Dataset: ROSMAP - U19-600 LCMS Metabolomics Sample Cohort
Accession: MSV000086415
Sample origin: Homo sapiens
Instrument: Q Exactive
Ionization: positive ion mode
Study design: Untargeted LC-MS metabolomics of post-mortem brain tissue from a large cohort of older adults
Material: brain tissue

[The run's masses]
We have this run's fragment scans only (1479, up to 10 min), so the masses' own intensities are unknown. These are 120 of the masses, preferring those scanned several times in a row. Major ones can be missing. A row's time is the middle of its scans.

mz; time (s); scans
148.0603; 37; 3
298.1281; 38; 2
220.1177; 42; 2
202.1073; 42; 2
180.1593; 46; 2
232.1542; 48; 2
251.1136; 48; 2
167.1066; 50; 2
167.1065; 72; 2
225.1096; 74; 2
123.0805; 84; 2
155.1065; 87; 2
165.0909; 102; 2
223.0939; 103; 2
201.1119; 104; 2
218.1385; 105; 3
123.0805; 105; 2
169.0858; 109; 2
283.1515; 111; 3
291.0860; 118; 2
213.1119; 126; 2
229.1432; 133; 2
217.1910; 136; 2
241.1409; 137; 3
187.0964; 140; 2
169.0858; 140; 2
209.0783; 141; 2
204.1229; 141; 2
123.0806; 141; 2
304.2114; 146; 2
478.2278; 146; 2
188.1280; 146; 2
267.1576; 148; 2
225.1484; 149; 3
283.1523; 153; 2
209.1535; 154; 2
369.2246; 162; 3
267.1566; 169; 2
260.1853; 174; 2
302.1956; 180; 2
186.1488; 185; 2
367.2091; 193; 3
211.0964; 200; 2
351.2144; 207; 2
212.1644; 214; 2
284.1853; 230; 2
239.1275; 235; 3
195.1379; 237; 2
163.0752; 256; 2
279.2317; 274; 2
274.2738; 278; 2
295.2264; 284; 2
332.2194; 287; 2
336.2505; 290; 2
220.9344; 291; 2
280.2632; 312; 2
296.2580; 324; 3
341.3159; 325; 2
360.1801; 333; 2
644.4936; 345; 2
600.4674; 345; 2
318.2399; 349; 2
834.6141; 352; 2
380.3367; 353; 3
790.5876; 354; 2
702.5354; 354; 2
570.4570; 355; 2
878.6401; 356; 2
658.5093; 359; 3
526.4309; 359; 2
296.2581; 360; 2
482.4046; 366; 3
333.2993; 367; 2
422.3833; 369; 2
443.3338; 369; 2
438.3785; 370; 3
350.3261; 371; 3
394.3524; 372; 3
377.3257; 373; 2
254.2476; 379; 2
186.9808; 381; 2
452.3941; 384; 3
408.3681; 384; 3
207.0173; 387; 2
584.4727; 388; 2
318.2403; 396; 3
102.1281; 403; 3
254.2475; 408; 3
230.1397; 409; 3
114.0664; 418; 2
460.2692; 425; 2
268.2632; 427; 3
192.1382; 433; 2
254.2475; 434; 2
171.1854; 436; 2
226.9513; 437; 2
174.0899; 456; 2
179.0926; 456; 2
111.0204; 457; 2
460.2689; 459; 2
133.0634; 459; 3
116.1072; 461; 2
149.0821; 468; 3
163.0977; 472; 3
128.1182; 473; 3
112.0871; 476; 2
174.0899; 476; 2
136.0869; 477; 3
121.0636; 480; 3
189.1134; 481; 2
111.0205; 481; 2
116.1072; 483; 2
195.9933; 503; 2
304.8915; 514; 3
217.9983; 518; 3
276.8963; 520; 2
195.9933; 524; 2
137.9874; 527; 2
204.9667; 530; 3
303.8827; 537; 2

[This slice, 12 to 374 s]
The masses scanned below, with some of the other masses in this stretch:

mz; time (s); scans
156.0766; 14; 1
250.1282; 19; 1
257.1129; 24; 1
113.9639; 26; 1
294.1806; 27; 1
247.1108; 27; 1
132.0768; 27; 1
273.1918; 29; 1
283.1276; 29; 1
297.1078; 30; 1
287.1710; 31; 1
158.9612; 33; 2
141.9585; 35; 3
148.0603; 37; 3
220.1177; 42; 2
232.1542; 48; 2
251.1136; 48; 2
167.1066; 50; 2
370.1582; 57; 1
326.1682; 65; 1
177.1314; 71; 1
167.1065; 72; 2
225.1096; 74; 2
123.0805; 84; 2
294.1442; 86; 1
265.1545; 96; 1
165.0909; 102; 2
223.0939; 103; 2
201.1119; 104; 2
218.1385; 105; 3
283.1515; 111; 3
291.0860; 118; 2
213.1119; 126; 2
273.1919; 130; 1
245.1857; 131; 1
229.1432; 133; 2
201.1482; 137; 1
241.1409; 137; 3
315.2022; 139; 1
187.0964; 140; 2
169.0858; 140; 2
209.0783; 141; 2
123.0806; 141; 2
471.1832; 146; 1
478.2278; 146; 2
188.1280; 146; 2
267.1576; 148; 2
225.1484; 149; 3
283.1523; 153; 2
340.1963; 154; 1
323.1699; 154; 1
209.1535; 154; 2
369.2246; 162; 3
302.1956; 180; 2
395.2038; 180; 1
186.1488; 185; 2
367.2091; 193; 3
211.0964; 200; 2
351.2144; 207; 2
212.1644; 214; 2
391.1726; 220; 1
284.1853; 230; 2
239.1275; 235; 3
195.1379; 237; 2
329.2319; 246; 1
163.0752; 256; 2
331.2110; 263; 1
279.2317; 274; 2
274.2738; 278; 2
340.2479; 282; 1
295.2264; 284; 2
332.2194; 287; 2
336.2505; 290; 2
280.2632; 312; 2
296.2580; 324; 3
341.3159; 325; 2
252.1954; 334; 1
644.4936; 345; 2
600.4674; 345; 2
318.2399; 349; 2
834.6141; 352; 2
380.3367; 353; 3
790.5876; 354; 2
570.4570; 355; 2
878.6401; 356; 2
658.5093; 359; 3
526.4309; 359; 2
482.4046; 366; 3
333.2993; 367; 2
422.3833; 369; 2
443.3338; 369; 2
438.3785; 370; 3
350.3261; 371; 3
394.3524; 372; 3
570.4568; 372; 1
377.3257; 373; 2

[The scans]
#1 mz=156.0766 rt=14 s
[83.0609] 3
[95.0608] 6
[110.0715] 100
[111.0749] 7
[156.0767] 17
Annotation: Assigned ions: 110.0715 C5H8N3+, 95.0608 C5H7N2+. Ion formula C6H10N3O2+; adduct and structure open. Class: Carboxylic acids and derivatives.

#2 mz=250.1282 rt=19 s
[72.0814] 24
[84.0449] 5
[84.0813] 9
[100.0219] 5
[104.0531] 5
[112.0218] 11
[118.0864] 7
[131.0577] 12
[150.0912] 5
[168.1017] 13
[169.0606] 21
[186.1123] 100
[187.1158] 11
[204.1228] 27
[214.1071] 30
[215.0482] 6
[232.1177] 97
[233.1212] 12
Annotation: Likely formula C10H19NO6 ([M+H]+, ion C10H20NO6+). Class: Carboxylic acids and derivatives.
Chance of each structure for C10H19NO6 [M+H]+: CC(C)C(NCC(=O)C(O)C(O)CO)C(=O)O (0.23); CC(C)C(NCC1(O)OCC(O)C1O)C(=O)O (in silico) (0.04); O=C(O)C1CCCN1CC(O)C(O)C(O)CO (0.04); something else (0.69)

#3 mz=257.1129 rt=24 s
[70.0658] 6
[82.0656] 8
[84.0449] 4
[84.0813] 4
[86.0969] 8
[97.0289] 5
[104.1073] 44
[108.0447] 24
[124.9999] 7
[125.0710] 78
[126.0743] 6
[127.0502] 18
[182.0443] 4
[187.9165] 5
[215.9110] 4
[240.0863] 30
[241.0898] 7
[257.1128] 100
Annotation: Mass differences fit NH3 to 240.0863, C5H8O4 to 125.0710. Peaks explained: 240.0863 C11H14NO5+, 125.0710 C6H9N2O+, 104.1073 C5H14NO+. Tentatively 1-(beta-Ribofuranosyl)-1,4-dihydronicotinamide, NC(=O)C1=CN(C2OC(CO)C(O)C2O)C=CC1 (C11H16N2O5, [M+H]+).
Chance of each structure for C11H16N2O5 [M+H]+: 1-(beta-Ribofuranosyl)-1,4-dihydronicotinamide, NC(=O)C1=CN(C2OC(CO)C(O)C2O)C=CC1 (0.51); O=C(NC1OC(CO)C(O)C1O)C1=CN=CCC1 (0.04); something else (0.45)

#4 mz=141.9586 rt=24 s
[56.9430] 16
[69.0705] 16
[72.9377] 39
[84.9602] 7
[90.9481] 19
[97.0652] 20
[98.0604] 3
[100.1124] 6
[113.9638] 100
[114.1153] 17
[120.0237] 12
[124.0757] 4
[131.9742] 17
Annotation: Reads as inorganic or metal-containing ion.

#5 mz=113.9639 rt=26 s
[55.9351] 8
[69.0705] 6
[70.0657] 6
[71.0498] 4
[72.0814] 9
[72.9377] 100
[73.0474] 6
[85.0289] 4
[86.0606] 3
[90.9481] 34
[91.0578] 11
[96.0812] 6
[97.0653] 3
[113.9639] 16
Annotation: Reads as iron adduct ion (FeC2H4NO+).

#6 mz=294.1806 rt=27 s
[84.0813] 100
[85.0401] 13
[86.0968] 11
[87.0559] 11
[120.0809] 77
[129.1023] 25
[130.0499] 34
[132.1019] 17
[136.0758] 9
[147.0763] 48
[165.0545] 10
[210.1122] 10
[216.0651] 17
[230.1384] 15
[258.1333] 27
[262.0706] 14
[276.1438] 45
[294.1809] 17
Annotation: Assigned product ions: 147.0763 C5H11N2O3+, 120.0809 C8H10N+, 84.0813 C5H10N+. Likely formula C15H23N3O3 ([M+H]+, ion C15H24N3O3+). Class: Carboxylic acids and derivatives.
Chance of each structure for C15H23N3O3 [M+H]+: Lysylphenylalanine, NCCCCC(N)C(=O)NC(Cc1ccccc1)C(=O)O (0.47); phenylalanyllysine, NCCCCC(NC(=O)C(N)Cc1ccccc1)C(=O)O (0.11); something else (0.42)

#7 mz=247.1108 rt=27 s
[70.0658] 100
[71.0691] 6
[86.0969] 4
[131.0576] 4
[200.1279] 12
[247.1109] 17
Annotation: Fragments: 200.1279 C10H18NO3+, 70.0658 C4H8N+. Tentatively Prolyl-Methionine, CSCCC(NC(=O)C1CCCN1)C(=O)O or a related isomer (C10H18N2O3S, [M+H]+). Class: Carboxylic acids and derivatives.

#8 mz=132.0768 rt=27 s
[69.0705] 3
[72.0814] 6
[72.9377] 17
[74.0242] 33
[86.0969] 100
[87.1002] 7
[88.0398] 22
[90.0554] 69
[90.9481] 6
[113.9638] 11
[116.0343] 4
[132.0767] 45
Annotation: Fragments: 90.0554 C3H8NO2+, 88.0398 C3H6NO2+, 74.0242 C2H4NO2+. Ion formula C4H10N3O2+; adduct and structure open.

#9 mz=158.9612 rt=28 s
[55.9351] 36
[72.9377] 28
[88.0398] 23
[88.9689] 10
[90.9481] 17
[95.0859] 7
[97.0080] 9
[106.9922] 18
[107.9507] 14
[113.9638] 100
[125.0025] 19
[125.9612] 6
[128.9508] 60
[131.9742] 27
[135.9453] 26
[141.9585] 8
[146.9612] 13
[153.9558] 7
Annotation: Reads as inorganic or metal-containing ion.

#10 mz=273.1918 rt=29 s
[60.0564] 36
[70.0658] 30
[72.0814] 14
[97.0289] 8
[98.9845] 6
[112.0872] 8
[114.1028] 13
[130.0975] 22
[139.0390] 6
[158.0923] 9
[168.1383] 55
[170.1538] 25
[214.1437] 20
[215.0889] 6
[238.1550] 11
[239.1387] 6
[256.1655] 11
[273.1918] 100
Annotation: Fragments: 170.1538 C10H20NO+, 168.1383 C10H18NO+, 130.0975 C5H12N3O+, 70.0658 C4H8N+. Likely formula C12H24N4O3 ([M+H]+, ion C12H25N4O3+). Class: Carboxylic acids and derivatives.

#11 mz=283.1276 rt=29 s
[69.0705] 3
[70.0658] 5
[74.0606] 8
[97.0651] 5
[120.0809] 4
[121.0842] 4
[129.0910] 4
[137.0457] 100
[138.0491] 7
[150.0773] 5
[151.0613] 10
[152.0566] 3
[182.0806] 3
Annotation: Tentative composition C13H19N2O5+. This scan alone may not settle the call.

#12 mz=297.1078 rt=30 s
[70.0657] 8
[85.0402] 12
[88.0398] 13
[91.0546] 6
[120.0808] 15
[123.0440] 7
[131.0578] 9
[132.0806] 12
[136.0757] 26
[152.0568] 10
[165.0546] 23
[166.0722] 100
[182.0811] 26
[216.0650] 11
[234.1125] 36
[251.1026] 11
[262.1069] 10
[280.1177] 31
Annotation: Mass differences fit CH2O2 to 251.1026. Fragments: 166.0722 C5H12NO5+, 136.0757 C8H10NO+. Tentatively Aspartyltyrosine, NC(CC(=O)O)C(=O)NC(Cc1ccc(O)cc1)C(=O)O or a related isomer (C13H16N2O6, [M+H]+). Class: Carboxylic acids and derivatives.

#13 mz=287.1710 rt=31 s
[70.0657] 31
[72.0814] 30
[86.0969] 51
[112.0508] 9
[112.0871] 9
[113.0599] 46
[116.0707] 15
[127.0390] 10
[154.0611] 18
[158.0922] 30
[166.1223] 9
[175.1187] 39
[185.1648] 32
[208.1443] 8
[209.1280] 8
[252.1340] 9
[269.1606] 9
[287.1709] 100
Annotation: Fragments: 113.0599 C6H9O2+, 86.0969 C5H12N+. Likely formula C12H22N4O4 ([M+H]+, ion C12H23N4O4+). Class: Carboxylic acids and derivatives.
Chance of each structure for C12H22N4O4 [M+H]+: CC(=O)CCCC(=O)NC(CCCNC(=N)N)C(=O)O (in silico) (0.12); CCC(=O)CCC(=O)NC(CCCNC(=N)N)C(=O)O (in silico) (0.03); something else (0.85)

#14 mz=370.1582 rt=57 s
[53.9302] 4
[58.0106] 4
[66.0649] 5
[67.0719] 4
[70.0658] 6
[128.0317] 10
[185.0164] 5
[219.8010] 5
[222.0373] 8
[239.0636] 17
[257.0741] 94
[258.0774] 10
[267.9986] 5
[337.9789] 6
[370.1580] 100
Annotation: Fragment formulas: 257.0741 C8H14N2NaO6+, 239.0636 C8H12N2NaO5+. Likely formula C14H25N3O7 ([M+Na]+, ion C14H25N3NaO7+).

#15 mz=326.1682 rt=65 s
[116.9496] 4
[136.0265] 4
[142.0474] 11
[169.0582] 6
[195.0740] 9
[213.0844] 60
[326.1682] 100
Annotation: Peaks explained: 213.0844 C7H14N2NaO4+, 195.0740 C7H12N2NaO3+, 169.0582 C5H10N2NaO3+, 142.0474 C4H9NNaO3+. Likely formula C13H25N3O5 ([M+Na]+, ion C13H25N3NaO5+).

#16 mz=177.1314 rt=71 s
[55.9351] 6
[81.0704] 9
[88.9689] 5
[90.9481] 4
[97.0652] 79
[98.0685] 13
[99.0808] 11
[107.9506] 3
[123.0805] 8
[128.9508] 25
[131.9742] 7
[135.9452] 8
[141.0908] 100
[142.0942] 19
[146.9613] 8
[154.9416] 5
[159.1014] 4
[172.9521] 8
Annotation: Likely formula C8H14O3 ([M+NH4]+, ion C8H18NO3+). What was isolated is the M+1 isotope of that ion.

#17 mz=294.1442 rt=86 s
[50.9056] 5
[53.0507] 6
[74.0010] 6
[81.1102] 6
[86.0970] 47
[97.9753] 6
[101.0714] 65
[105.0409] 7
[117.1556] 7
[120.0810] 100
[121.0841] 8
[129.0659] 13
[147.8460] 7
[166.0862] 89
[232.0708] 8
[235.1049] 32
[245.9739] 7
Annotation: Fragments: 166.0862 C9H12NO2+, 120.0810 C8H10N+, 101.0714 C4H9N2O+. Likely formula C14H19N3O4 ([M+H]+, ion C14H20N3O4+). Class: Carboxylic acids and derivatives.

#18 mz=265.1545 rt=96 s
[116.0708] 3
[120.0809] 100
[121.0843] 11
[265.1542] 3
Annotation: Likely formula C14H20N2O3 ([M+H]+, ion C14H21N2O3+). Class: Carboxylic acids and derivatives.

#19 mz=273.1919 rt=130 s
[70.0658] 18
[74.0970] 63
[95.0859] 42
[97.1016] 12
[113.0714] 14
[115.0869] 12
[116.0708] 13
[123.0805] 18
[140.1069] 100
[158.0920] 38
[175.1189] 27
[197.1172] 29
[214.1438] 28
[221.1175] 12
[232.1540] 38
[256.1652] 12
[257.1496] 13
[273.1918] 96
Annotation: Mass differences fit NH3 to 256.1652. Peaks explained: 140.1069 C8H14NO+, 74.0970 C4H12N+. Likely formula C12H24N4O3 ([M+H]+, ion C12H25N4O3+).

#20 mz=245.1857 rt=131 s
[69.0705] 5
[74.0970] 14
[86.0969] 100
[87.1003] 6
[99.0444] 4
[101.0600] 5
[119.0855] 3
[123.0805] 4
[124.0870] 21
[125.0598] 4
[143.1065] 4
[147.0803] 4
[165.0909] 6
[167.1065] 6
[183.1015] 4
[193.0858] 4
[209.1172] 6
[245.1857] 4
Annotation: Assigned ions: 167.1065 C10H15O2+, 86.0969 C5H12N+, 74.0970 C4H12N+, 69.0705 C5H9+. Likely formula C12H24N2O3 ([M+H]+, ion C12H25N2O3+). Class: Carboxylic acids and derivatives.
Chance of each structure for C12H24N2O3 [M+H]+: Leucylleucine, CC(C)CC(N)C(=O)NC(CC(C)C)C(=O)O (0.10); H-Leu-Ile-OH, CCC(C)C(NC(=O)C(N)CC(C)C)C(=O)O (0.05); something else (0.85)

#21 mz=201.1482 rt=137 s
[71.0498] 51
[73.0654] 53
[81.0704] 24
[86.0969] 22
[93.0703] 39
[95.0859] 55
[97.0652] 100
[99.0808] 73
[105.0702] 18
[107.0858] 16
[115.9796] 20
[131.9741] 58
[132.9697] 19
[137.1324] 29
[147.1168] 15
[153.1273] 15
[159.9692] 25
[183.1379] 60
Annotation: Assigned product ions: 183.1379 C11H19O2+, 99.0808 C6H11O+, 97.0652 C6H9O+, 95.0859 C7H11+. Level 4: C11H21O3+.

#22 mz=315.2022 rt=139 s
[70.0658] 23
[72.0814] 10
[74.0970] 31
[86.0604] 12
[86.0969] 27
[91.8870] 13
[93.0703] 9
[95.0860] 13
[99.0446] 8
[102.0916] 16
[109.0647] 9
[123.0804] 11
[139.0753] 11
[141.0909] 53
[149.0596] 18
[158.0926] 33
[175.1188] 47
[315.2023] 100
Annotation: Peaks explained: 175.1188 C6H15N4O2+, 158.0926 C6H12N3O2+, 141.0909 C8H13O2+. Likely formula C14H26N4O4 ([M+H]+, ion C14H27N4O4+). Class: Carboxylic acids and derivatives.
Chance of each structure for C14H26N4O4 [M+H]+: CCCCC(=O)CCC(=O)NC(CCCNC(=N)N)C(=O)O (in silico) (0.04); CC(=O)CCCCCC(=O)NC(CCCNC(=N)N)C(=O)O (in silico) (0.03); CCCC(=O)CCCC(=O)NC(CCCNC(=N)N)C(=O)O (in silico) (0.03); something else (0.90)

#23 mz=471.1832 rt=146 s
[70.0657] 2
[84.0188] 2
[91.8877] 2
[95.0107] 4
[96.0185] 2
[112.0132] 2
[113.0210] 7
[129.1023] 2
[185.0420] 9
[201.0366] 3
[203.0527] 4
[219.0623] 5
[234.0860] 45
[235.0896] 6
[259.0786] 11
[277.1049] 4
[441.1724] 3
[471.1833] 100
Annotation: Assigned ions: 277.1049 C13H18NaO5+, 259.0786 C9H16NaO7+, 219.0623 C10H12NaO4+, 185.0420 C6H10NaO5+, 113.0210 C3H6NaO3+, 95.0107 C3H4NaO2+. Likely formula C20H32O11 ([M+Na]+, ion C20H32NaO11+). Class: Benzene and substituted derivatives.
Chance of each structure for C20H32O11 [M+Na]+: COc1cc(CCCO)cc(OC)c1OC(CO)COC1OC(CO)C(O)C(O)C1O (in silico) (0.19); COc1cc(OC(CO)COC2OC(CO)C(O)C(O)C2O)c(OC)cc1CCCO (0.13); something else (0.68)

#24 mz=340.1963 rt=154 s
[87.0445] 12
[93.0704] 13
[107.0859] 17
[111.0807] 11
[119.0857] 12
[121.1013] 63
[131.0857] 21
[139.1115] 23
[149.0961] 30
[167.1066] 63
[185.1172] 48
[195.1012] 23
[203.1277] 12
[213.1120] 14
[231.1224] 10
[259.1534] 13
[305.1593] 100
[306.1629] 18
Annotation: Fragments: 305.1593 C14H25O7+, 185.1172 C10H17O3+, 167.1066 C10H15O2+, 149.0961 C10H13O+, 139.1115 C9H15O+, 121.1013 C9H13+. Likely formula C14H26O8 ([M+NH4]+, ion C14H30NO8+).

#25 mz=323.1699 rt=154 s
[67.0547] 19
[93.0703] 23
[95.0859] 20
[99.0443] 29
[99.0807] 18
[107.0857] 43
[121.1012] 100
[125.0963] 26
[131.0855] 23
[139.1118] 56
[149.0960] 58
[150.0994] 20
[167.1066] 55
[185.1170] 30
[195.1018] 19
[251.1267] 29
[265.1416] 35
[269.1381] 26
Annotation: Elutes with scan 24, and the two masses fit one molecule, C14H26O8, as [M+NH4]+ there and [M+H]+ here. Going by this scan only: Mass differences fit 3 H2O to 269.1381. Candidate ion formulas, none certain: C14H27O8+, score 0.84. The first would be C14H26O8 as [M+H]+. If C14H27O8+: assigned ions: 185.1170 C10H17O3+, 167.1066 C10H15O2+, 149.0960 C10H13O+, 139.1118 C9H15O+, 121.1012 C9H13+, 107.0857 C8H11+.

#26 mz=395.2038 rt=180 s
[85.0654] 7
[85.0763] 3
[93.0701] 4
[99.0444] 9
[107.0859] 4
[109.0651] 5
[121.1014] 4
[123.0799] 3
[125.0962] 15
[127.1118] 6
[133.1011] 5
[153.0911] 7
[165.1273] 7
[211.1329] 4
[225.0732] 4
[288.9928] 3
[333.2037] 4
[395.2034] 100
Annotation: Tentatively Megastigm-5-en-4-one 9-glucoside, CC1=C(CCC(C)OC2OC(CO)C(O)C(O)C2O)C(C)(C)CCC1=O or a related isomer (C19H32O7, [M+Na]+). Class: Fatty Acyls. This ion alone may not settle the call.

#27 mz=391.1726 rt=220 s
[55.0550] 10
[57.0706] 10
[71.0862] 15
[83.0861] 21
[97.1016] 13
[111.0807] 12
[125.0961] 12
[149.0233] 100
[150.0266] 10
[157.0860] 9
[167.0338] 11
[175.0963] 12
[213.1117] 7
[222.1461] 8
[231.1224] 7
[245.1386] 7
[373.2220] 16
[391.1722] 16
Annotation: Tentative composition C19H28NaO7+. This spectrum alone may not be enough to confirm it.

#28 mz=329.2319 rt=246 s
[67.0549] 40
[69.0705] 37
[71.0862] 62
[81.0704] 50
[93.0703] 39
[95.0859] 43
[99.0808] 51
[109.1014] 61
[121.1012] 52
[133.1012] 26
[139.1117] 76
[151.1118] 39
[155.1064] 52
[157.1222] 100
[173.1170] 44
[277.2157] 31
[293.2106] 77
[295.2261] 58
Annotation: Assigned ions: 157.1222 C9H17O2+, 155.1064 C9H15O2+, 109.1014 C8H13+, 71.0862 C5H11+. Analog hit: FA 18:3;O | [M+H]+ | delta +34.0055 | +H2O2. Formula C18H32O5, [M+H]+. The scaffold is a hypothesis.

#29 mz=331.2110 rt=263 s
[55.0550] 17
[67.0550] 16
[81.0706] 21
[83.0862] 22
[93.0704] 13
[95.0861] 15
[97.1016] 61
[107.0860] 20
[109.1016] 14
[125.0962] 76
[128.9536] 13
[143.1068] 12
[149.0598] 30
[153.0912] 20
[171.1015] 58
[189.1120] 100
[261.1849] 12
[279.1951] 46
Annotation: Fragment formulas: 189.1120 C9H17O4+, 171.1015 C9H15O3+, 125.0962 C8H13O+, 97.1016 C7H13+. Likely formula C17H30O6 ([M+H]+, ion C17H31O6+).
Chance of each structure for C17H30O6 [M+H]+: O=C(O)CCCCCCCOC(=O)CCCCCCCC(=O)O (in silico) (0.10); something else (0.90)

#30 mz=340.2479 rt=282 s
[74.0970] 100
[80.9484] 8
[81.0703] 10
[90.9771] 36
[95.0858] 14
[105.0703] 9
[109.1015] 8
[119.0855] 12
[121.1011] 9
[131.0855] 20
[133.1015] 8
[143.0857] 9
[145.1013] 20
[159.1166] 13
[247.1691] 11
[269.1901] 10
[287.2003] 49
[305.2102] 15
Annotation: Fragments: 287.2003 C19H27O2+, 145.1013 C11H13+, 131.0855 C10H11+, 95.0858 C7H11+. Ion formula C19H34NO4+; adduct and structure open.

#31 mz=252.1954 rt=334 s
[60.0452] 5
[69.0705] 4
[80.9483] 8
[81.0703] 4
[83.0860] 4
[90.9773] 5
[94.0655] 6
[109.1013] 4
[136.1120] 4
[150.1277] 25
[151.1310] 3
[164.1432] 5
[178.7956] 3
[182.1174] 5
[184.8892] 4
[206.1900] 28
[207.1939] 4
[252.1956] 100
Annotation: Assigned product ions: 206.1900 C14H24N+, 150.1277 C10H16N+, 94.0655 C6H8N+. Ion formula C15H26NO2+; adduct and structure open.

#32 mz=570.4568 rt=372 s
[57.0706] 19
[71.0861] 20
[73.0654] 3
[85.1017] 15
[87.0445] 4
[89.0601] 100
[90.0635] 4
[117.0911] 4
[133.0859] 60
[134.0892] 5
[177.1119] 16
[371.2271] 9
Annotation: Assigned product ions: 133.0859 C6H13O3+, 89.0601 C4H9O2+, 71.0861 C5H11+, 57.0706 C4H9+. Level 3: related to the [M+NH4]+ ion of Polidocanol, CCCCCCCCCCCCOCCOCCOCCOCCOCCOCCOCCOCCOCCO, with -CH2O (-30.0106 Da). So [M+NH4]+ of C29H60O9. Treat the relationship as a lead only.

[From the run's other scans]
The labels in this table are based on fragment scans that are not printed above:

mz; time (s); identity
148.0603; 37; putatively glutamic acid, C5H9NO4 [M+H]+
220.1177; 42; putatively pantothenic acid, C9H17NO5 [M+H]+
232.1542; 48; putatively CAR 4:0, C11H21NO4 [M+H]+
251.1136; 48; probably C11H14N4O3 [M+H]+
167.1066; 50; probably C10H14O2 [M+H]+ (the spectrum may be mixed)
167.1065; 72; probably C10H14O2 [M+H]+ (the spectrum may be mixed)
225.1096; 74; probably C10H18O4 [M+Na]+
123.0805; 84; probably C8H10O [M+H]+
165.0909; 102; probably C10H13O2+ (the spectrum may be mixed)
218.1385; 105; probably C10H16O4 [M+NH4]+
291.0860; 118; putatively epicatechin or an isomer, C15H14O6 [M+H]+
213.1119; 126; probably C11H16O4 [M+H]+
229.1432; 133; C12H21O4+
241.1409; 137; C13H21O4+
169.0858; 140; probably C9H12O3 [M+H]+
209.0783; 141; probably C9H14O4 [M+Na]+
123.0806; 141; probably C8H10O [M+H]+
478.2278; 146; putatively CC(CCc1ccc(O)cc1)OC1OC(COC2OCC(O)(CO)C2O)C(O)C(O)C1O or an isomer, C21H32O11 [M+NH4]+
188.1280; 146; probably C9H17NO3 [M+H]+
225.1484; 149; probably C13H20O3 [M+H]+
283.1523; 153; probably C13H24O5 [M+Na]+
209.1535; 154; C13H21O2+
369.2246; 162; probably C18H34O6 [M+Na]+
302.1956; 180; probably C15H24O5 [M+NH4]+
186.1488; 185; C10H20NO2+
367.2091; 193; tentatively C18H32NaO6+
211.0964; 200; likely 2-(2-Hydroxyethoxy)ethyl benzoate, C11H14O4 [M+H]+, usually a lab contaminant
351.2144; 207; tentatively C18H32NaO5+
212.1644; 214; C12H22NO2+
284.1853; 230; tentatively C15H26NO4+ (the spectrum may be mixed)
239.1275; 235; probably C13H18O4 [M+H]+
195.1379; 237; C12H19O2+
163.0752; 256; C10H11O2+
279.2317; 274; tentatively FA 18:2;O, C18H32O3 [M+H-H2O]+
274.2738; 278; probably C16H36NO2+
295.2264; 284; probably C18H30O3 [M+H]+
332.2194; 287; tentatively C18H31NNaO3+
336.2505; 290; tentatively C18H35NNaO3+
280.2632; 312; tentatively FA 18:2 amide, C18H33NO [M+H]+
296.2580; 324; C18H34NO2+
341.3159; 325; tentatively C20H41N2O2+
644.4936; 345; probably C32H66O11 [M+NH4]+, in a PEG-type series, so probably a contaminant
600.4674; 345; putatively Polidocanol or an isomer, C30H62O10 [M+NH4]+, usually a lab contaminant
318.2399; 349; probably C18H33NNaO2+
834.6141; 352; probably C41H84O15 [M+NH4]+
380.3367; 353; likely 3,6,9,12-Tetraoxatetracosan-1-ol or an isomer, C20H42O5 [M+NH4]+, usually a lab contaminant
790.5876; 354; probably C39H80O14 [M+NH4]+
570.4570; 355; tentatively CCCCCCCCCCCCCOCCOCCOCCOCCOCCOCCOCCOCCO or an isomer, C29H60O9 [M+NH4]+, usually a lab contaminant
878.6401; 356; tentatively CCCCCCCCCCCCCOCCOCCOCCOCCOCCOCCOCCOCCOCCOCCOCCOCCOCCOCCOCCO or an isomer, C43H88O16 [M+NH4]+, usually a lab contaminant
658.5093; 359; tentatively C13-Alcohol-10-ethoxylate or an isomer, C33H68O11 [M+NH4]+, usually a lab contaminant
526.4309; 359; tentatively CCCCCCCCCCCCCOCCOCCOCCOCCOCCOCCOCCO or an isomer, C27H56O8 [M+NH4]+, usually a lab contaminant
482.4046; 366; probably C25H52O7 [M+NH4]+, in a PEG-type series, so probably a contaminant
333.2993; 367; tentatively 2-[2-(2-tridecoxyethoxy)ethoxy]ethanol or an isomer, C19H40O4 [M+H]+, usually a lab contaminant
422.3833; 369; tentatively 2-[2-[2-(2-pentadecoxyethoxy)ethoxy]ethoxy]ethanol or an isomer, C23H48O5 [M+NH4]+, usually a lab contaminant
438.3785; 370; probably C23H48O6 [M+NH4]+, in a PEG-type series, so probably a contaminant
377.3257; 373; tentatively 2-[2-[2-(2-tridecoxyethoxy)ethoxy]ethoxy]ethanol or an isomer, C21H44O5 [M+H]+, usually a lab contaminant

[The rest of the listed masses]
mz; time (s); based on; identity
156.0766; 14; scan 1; C6H10N3O2+
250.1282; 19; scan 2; probably C10H19NO6 [M+H]+
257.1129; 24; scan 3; tentatively 1-(beta-Ribofuranosyl)-1,4-dihydronicotinamide, C11H16N2O5 [M+H]+
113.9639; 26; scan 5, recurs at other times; probably an iron adduct ion (perhaps background, or a peak's tail)
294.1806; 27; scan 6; probably C15H23N3O3 [M+H]+
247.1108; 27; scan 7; tentatively Prolyl-Methionine or an isomer, C10H18N2O3S [M+H]+
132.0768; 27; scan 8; probably C4H10N3O2+
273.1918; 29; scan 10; probably C12H24N4O3 [M+H]+
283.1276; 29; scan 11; tentatively C13H19N2O5+
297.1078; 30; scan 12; tentatively Aspartyltyrosine or an isomer, C13H16N2O6 [M+H]+
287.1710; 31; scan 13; probably C12H22N4O4 [M+H]+
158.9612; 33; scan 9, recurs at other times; probably an inorganic or metal-containing ion (perhaps background, or a peak's tail)
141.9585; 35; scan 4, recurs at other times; probably an inorganic or metal-containing ion (perhaps background, or a peak's tail)
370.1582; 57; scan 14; probably C14H25N3O7 [M+Na]+
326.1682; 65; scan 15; probably C13H25N3O5 [M+Na]+
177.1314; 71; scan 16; perhaps an isotope peak of C8H18NO3+
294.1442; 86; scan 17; probably C14H19N3O4 [M+H]+
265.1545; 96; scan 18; probably C14H20N2O3 [M+H]+
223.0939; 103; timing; probably [M+Na]+ of the molecule that gives 218.1385 (C10H16O4)
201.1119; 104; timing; probably [M+H]+ of the molecule that gives 218.1385 (C10H16O4)
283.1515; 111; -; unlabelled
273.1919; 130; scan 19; probably C12H24N4O3 [M+H]+
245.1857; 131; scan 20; probably C12H24N2O3 [M+H]+
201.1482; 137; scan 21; C11H21O3+
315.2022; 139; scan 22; probably C14H26N4O4 [M+H]+
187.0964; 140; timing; probably [M+H]+ of the molecule that gives 209.0783 (C9H14O4)
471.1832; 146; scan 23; probably C20H32O11 [M+Na]+
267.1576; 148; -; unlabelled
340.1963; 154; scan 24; probably C14H26O8 [M+NH4]+
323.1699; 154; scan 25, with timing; probably [M+H]+ of the molecule that gives 340.1963 (C14H26O8)
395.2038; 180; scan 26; tentatively Megastigm-5-en-4-one 9-glucoside or an isomer, C19H32O7 [M+Na]+
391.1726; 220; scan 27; tentatively C19H28NaO7+
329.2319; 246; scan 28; probably C18H32O5 [M+H]+
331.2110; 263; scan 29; probably C17H30O6 [M+H]+
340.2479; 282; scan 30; C19H34NO4+
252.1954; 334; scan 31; C15H26NO2+
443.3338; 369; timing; probably [M+Na]+ of the molecule that gives 438.3785 (C23H48O6), in a PEG-type series, so probably a contaminant
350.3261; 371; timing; probably [M+NH4]+ of the molecule that gives 333.2993 (tentatively 2-[2-(2-tridecoxyethoxy)ethoxy]ethanol or an isomer), usually a lab contaminant
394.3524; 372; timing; probably [M+NH4]+ of the molecule that gives 377.3257 (C21H44O5), usually a lab contaminant
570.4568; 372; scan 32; probably C29H60O9 [M+NH4]+, in a PEG-type series, so probably a contaminant

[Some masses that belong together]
- At 105 s, 3 masses probably come from one molecule, C10H16O4: 218.1385 [M+NH4]+, 201.1119 [M+H]+ and 223.0939 [M+Na]+.
- At 141 s, 2 masses probably come from one molecule, C9H14O4: 209.0783 [M+Na]+ and 187.0964 [M+H]+.
- At 154 s, 2 masses probably come from one molecule, C14H26O8: 340.1963 [M+NH4]+ and 323.1699 [M+H]+.
- At 367 s, 2 masses probably come from one molecule, tentatively 2-[2-(2-tridecoxyethoxy)ethoxy]ethanol or an isomer (C19H40O4), usually a lab contaminant: 333.2993 [M+H]+ and 350.3261 [M+NH4]+.
- At 370 s, 2 masses probably come from one molecule, C23H48O6, in a PEG-type series, so probably a contaminant: 438.3785 [M+NH4]+ and 443.3338 [M+Na]+.
- At 373 s, 2 masses probably come from one molecule, tentatively 2-[2-[2-(2-tridecoxyethoxy)ethoxy]ethoxy]ethanol or an isomer (C21H44O5), usually a lab contaminant: 377.3257 [M+H]+ and 394.3524 [M+NH4]+.